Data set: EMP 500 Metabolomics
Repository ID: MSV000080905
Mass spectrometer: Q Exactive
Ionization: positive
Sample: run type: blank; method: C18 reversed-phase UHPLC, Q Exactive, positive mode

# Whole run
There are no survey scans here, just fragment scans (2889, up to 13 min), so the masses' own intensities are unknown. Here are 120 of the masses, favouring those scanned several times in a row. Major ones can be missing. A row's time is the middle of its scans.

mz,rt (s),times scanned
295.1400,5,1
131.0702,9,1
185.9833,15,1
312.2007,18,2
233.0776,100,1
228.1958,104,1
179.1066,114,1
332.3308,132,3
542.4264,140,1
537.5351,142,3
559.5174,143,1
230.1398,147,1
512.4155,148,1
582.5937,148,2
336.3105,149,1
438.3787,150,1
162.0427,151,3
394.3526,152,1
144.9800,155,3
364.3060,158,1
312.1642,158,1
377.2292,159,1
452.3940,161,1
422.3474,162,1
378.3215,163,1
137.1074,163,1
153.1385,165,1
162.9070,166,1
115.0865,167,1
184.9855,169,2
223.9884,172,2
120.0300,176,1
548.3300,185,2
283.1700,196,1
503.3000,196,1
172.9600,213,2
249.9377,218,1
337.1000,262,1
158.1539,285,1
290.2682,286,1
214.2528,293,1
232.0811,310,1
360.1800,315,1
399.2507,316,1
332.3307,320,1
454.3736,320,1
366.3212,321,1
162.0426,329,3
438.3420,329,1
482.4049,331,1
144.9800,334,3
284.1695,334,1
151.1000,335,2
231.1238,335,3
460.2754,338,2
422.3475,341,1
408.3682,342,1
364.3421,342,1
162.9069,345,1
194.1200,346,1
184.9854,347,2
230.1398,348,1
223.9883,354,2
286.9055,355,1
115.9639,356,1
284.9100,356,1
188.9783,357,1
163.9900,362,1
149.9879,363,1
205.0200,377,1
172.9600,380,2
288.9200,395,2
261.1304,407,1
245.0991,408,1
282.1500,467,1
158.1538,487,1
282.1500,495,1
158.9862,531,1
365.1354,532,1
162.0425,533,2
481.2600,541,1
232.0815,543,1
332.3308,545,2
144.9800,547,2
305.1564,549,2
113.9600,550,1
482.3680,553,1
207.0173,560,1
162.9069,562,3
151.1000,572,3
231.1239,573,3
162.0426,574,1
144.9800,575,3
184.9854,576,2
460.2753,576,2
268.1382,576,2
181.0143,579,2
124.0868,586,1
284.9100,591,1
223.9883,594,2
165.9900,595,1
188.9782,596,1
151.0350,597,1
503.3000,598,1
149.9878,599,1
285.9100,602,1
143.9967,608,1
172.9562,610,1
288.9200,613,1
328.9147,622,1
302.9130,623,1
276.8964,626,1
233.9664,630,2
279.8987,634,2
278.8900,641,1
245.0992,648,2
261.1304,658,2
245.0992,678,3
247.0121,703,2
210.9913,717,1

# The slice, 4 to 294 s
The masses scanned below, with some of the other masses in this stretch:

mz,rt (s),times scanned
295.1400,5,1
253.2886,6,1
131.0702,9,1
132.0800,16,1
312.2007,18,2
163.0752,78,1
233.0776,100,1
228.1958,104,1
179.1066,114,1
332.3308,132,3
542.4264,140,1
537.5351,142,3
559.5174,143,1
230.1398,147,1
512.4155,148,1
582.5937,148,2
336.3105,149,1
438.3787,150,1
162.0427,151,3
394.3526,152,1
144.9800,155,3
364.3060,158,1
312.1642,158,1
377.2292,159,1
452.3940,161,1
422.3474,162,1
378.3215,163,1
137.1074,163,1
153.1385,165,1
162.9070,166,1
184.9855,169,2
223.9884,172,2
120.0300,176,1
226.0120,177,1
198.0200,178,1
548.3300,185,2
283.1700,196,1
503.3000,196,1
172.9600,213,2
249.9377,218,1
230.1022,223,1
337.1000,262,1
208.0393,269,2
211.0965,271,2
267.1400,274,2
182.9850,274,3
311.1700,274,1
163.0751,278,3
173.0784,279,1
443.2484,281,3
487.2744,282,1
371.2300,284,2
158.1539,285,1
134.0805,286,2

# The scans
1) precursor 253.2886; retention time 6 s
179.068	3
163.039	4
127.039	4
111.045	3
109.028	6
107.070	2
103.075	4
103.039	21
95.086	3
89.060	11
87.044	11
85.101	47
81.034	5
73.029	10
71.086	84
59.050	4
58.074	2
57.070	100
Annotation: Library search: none. Candidate ion formulas, none certain: C18H37+ 0.79. The first would be C18H36 as [M+H]+. Assuming C18H37+: assigned ions: 85.101 C6H13+, 71.086 C5H11+, 57.070 C4H9+.

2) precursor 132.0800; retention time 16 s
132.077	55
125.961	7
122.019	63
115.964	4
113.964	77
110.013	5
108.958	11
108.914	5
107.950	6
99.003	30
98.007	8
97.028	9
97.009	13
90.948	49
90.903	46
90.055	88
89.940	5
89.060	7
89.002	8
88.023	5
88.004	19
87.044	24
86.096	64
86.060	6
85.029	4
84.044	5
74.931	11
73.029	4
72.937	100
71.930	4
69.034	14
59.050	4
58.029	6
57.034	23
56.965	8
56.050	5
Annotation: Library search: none. No confident formula. By mass alone: 89.060 C4H9O2+, 87.044 C4H7O2+, 57.034 C3H5O+.

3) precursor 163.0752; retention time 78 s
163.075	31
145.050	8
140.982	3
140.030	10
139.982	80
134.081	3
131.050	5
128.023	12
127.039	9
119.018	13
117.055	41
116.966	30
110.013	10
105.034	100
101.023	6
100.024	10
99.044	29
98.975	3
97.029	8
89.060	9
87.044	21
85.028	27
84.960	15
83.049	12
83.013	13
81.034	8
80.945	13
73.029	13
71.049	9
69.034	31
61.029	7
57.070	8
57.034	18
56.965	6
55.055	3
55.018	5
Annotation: Best ion formula, uncertain: C10H11O2+. This scan alone may not settle the call. (p = 0.77).
Assigned peaks: 163.075: precursor | 131.050: C9H7O+ (loss of CH4O) | 105.034: C7H5O+ (loss of C3H6O) | 99.044: C5H7O2+ (loss of C5H4) | 97.029: C5H5O2+ (loss of C5H6) | 87.044: C4H7O2+ (loss of C6H4) | 85.028: C4H5O2+ (loss of C6H6) | 83.049: C5H7O+ (loss of C5H4O) | 83.013: C4H3O2+ (loss of C6H8) | 81.034: C5H5O+ (loss of C5H6O) | 73.029: C3H5O2+ (loss of C7H6) | 71.049: C4H7O+ (loss of C6H4O) | 69.034: C4H5O+ (loss of C6H6O) | 61.029: C2H5O2+ | 57.034: C3H5O+ | 55.018: C3H3O+
Chance of each structure for C10H10O2 [M+H]+: Benzoylacetone, CC(=O)CC(=O)c1ccccc1 0.23 | Allyl benzoate, C=CCOC(=O)c1ccccc1 0.09 | none of these 0.68

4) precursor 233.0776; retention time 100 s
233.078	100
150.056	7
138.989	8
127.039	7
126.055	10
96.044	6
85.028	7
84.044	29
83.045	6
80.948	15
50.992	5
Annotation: Best ion formula, uncertain: C11H14NaO4+. Another ion of the same compound would help confirm this.

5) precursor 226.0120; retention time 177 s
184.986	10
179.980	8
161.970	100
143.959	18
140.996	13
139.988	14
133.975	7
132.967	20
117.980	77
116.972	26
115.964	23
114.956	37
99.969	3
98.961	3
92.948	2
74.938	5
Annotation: Likely inorganic or metal-containing ion. (p = 0.80)

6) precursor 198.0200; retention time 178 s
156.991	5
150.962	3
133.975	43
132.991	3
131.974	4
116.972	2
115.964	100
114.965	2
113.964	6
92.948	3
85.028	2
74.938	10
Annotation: Likely inorganic or metal-containing ion. (p = 0.80)

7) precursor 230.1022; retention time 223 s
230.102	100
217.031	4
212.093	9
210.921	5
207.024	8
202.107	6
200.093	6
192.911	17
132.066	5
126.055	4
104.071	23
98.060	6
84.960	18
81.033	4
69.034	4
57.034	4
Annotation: Ion formula C10H16NO5+; adduct and structure open. This scan alone may not settle the call. (p = 0.97).
Assigned peaks: 230.102: precursor | 212.093: C10H14NO4+ (loss of H2O) | 202.107: C9H16NO4+ (loss of CO) | 200.093: C9H14NO4+ (loss of CH2O) | 132.066: C5H10NO3+ (loss of C5H6O2) | 126.055: C6H8NO2+ | 104.071: C4H10NO2+ | 98.060: C5H8NO+ | 81.033: C5H5O+ | 69.034: C4H5O+ | 57.034: C3H5O+

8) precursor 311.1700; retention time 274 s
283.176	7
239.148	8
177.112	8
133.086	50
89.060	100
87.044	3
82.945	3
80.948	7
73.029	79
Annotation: [M+H]+ of C13H26O8, probably O=COCCOCCOCCOCCOCCOCCO. (p = 0.71).
Assigned peaks: 283.176: C12H27O7+ (loss of CO) | 239.148: C10H23O6+ (loss of C3H4O2) | 177.112: C8H17O4+ from *CCOCCOCCOCCO | 89.060: C4H9O2+ from *CCOCCO | 73.029: C3H5O2+
Chance of each structure for C13H26O8 [M+H]+: O=COCCOCCOCCOCCOCCOCCO 0.71 | O=C(O)CCOCCOCCOCCOCCOCCO 0.03 | none of these 0.26

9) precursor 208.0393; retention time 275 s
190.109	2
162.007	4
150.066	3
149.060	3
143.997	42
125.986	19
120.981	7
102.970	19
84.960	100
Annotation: Probably not a sample metabolite as such: calcium adduct ion, CaC7H10N3O2+. (p = 0.80)

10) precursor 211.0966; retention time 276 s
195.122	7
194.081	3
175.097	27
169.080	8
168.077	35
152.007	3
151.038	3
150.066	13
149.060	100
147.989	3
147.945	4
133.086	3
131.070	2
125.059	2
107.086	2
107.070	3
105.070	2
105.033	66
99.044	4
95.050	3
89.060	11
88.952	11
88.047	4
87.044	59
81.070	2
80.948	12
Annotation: Ion C11H15O4+, likely [M+H]+ of C11H14O4; structure open. (p = 0.83).
Assigned peaks: 149.060: C9H9O2+ (loss of C2H6O2) | 105.033: C7H5O+ | 89.060: C4H9O2+ | 87.044: C4H7O2+
Chance of each structure for C11H14O4 [M+H]+: 2-(2-Hydroxyethoxy)ethyl benzoate, O=C(OCCOCCO)c1ccccc1 0.29 | 2-(methoxymethoxy)ethyl benzoate, COCOCCOC(=O)c1ccccc1 0.05 | none of these 0.66

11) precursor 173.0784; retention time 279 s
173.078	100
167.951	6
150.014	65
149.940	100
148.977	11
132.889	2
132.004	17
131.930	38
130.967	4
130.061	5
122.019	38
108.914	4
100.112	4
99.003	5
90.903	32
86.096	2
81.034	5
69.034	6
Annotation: Best ion formula, uncertain: C6H14NaO4+. This scan alone may not settle the call. Much of the strong signal is not assigned to this ion.

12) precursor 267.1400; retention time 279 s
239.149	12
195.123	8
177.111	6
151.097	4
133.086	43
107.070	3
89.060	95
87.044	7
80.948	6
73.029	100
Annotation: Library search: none. No confident formula. By mass alone: 89.060 C4H9O2+, 87.044 C4H7O2+, 73.029 C3H5O2+. Often a marker: 89.060 (polyethylene glycol unit); isomers are possible.

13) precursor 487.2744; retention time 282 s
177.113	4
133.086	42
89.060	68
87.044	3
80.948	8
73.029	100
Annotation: Best ion formula, uncertain: C21H43O12+. (p = 0.54).
Assigned peaks: 89.060: C4H9O2+ | 73.029: C3H5O2+
Chance of each structure for C21H42O12 [M+H]+: O=COCCOCCOCCOCCOCCOCCOCCOCCOCCOCCO (in silico) 0.14 | none of these 0.86

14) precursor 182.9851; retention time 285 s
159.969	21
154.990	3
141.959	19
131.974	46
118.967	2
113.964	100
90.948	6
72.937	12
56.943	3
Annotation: Likely inorganic or metal-containing ion. (p = 0.80)

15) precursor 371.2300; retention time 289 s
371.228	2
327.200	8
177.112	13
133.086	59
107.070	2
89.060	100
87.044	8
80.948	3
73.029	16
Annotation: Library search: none. No confident formula. By mass alone: 89.060 C4H9O2+, 87.044 C4H7O2+, 73.029 C3H5O2+. Often a marker: 89.060 (polyethylene glycol unit); isomers are possible.

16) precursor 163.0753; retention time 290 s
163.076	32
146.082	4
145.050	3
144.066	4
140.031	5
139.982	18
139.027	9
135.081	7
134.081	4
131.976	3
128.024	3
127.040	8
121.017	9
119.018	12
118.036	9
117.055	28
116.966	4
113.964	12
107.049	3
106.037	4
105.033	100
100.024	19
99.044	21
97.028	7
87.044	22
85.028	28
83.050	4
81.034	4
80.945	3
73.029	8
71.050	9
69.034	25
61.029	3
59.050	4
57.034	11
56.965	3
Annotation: Ion C10H11O2+, likely [M+H]+ of C10H10O2; structure open. This scan alone may not settle the call. (p = 0.84).
Assigned peaks: 163.076: precursor | 135.081: C9H11O+ (loss of CO) | 105.033: C7H5O+ (loss of C3H6O) | 99.044: C5H7O2+ (loss of C5H4) | 97.028: C5H5O2+ (loss of C5H6) | 87.044: C4H7O2+ (loss of C6H4) | 85.028: C4H5O2+ (loss of C6H6) | 81.034: C5H5O+ (loss of C5H6O) | 73.029: C3H5O2+ (loss of C7H6) | 71.050: C4H7O+ (loss of C6H4O) | 69.034: C4H5O+ (loss of C6H6O) | 59.050: C3H7O+ | 57.034: C3H5O+
Chance of each structure for C10H10O2 [M+H]+: Benzoylacetone, CC(=O)CC(=O)c1ccccc1 0.28 | Allyl benzoate, C=CCOC(=O)c1ccccc1 0.07 | 1-(7-methoxycyclohepta-1,3,4,6-tetraen-1-yl)ethanone, COC1=CC=C=CC=C1C(C)=O 0.04 | none of these 0.61

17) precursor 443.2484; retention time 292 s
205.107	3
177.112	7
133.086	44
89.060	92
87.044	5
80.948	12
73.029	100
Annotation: Ion C19H39O11+, likely [M+H]+ of C19H38O11; structure open. (p = 0.76).
Assigned peaks: 177.112: C8H17O4+ | 89.060: C4H9O2+ | 87.044: C4H7O2+ | 73.029: C3H5O2+
Chance of each structure for C19H38O11 [M+H]+: O=COCCOCCOCCOCCOCCOCCOCCOCCOCCO (in silico) 0.17 | O=C(O)CCOCCOCCOCCOCCOCCOCCOCCOCCO 0.05 | none of these 0.78

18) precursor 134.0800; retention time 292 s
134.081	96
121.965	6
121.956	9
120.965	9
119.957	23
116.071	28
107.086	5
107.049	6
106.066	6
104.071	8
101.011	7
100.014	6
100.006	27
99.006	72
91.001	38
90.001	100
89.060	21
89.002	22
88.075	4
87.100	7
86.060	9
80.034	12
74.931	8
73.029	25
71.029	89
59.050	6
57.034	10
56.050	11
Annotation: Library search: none. No confident formula. Mass differences fit H2O to 116.071, CH3NO to 89.060. By mass alone: 116.071 C5H10NO2+, 104.071 C4H10NO2+, 89.060 C4H9O2+, 86.060 C4H8NO+, 73.029 C3H5O2+, 59.050 C3H7O+, 57.034 C3H5O+, 56.050 C3H6N+. Often a marker: 89.060 (polyethylene glycol unit); isomers are possible.

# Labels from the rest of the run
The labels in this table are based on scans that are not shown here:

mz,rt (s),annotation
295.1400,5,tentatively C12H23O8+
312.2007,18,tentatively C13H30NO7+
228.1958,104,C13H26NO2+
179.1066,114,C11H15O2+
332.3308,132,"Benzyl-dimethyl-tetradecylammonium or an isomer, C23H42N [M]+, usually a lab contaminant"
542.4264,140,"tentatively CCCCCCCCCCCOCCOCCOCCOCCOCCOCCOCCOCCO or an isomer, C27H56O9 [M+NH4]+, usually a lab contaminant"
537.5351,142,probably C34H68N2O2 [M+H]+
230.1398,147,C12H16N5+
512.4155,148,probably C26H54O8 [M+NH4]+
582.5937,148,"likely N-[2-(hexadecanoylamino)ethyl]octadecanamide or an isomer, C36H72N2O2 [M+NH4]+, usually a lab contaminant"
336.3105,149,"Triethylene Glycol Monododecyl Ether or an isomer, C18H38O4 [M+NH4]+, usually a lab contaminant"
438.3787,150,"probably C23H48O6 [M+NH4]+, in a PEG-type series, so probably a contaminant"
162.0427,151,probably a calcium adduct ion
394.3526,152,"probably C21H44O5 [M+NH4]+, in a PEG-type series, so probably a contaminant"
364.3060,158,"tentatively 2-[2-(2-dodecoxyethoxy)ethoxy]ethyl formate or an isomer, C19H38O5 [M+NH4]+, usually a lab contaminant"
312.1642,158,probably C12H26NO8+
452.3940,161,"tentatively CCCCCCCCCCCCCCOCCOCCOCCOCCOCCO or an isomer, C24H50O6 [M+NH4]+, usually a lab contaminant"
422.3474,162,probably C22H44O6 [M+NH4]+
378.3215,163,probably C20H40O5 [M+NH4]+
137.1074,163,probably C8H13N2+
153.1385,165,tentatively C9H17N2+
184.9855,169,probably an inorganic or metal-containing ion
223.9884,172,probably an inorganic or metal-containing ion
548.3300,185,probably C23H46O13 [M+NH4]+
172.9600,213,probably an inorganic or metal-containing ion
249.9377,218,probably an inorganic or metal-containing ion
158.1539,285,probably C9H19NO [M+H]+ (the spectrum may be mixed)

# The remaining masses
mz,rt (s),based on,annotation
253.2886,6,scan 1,not assigned
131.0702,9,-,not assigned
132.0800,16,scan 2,not assigned
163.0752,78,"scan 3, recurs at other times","tentatively C10H11O2+ (perhaps background, or a peak's tail)"
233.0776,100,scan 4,tentatively C11H14NaO4+
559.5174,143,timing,probably [M+Na]+ of the molecule that gives 537.5351 (C34H68N2O2)
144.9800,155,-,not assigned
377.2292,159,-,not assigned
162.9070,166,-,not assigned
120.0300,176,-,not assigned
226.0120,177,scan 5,probably an inorganic or metal-containing ion
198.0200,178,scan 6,probably an inorganic or metal-containing ion
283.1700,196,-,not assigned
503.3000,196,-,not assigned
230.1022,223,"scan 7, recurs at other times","probably C10H16NO5+ (perhaps background, or a peak's tail)"
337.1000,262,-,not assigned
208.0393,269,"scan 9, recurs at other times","probably a calcium adduct ion (perhaps background, or a peak's tail)"
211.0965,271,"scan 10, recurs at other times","probably C11H14O4 [M+H]+ (perhaps background, or a peak's tail)"
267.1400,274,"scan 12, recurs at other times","not assigned (perhaps background, or a peak's tail)"
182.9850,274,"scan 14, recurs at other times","probably an inorganic or metal-containing ion (perhaps background, or a peak's tail)"
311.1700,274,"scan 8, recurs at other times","likely O=COCCOCCOCCOCCOCCOCCO, C13H26O8 [M+H]+, usually a lab contaminant (perhaps background, or a peak's tail)"
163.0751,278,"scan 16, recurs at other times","probably C10H10O2 [M+H]+ (perhaps background, or a peak's tail)"
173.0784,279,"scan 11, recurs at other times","tentatively C6H14NaO4+ (the spectrum may be mixed) (perhaps background, or a peak's tail)"
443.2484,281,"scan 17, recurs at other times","probably C19H38O11 [M+H]+ (perhaps background, or a peak's tail)"
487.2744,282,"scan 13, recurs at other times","tentatively C21H43O12+ (perhaps background, or a peak's tail)"
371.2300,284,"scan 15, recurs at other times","not assigned (perhaps background, or a peak's tail)"
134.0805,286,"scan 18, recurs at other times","not assigned (perhaps background, or a peak's tail)"

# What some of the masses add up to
- At 142 s, 2 masses probably come from one molecule, C34H68N2O2: 537.5351 [M+H]+ and 559.5174 [M+Na]+.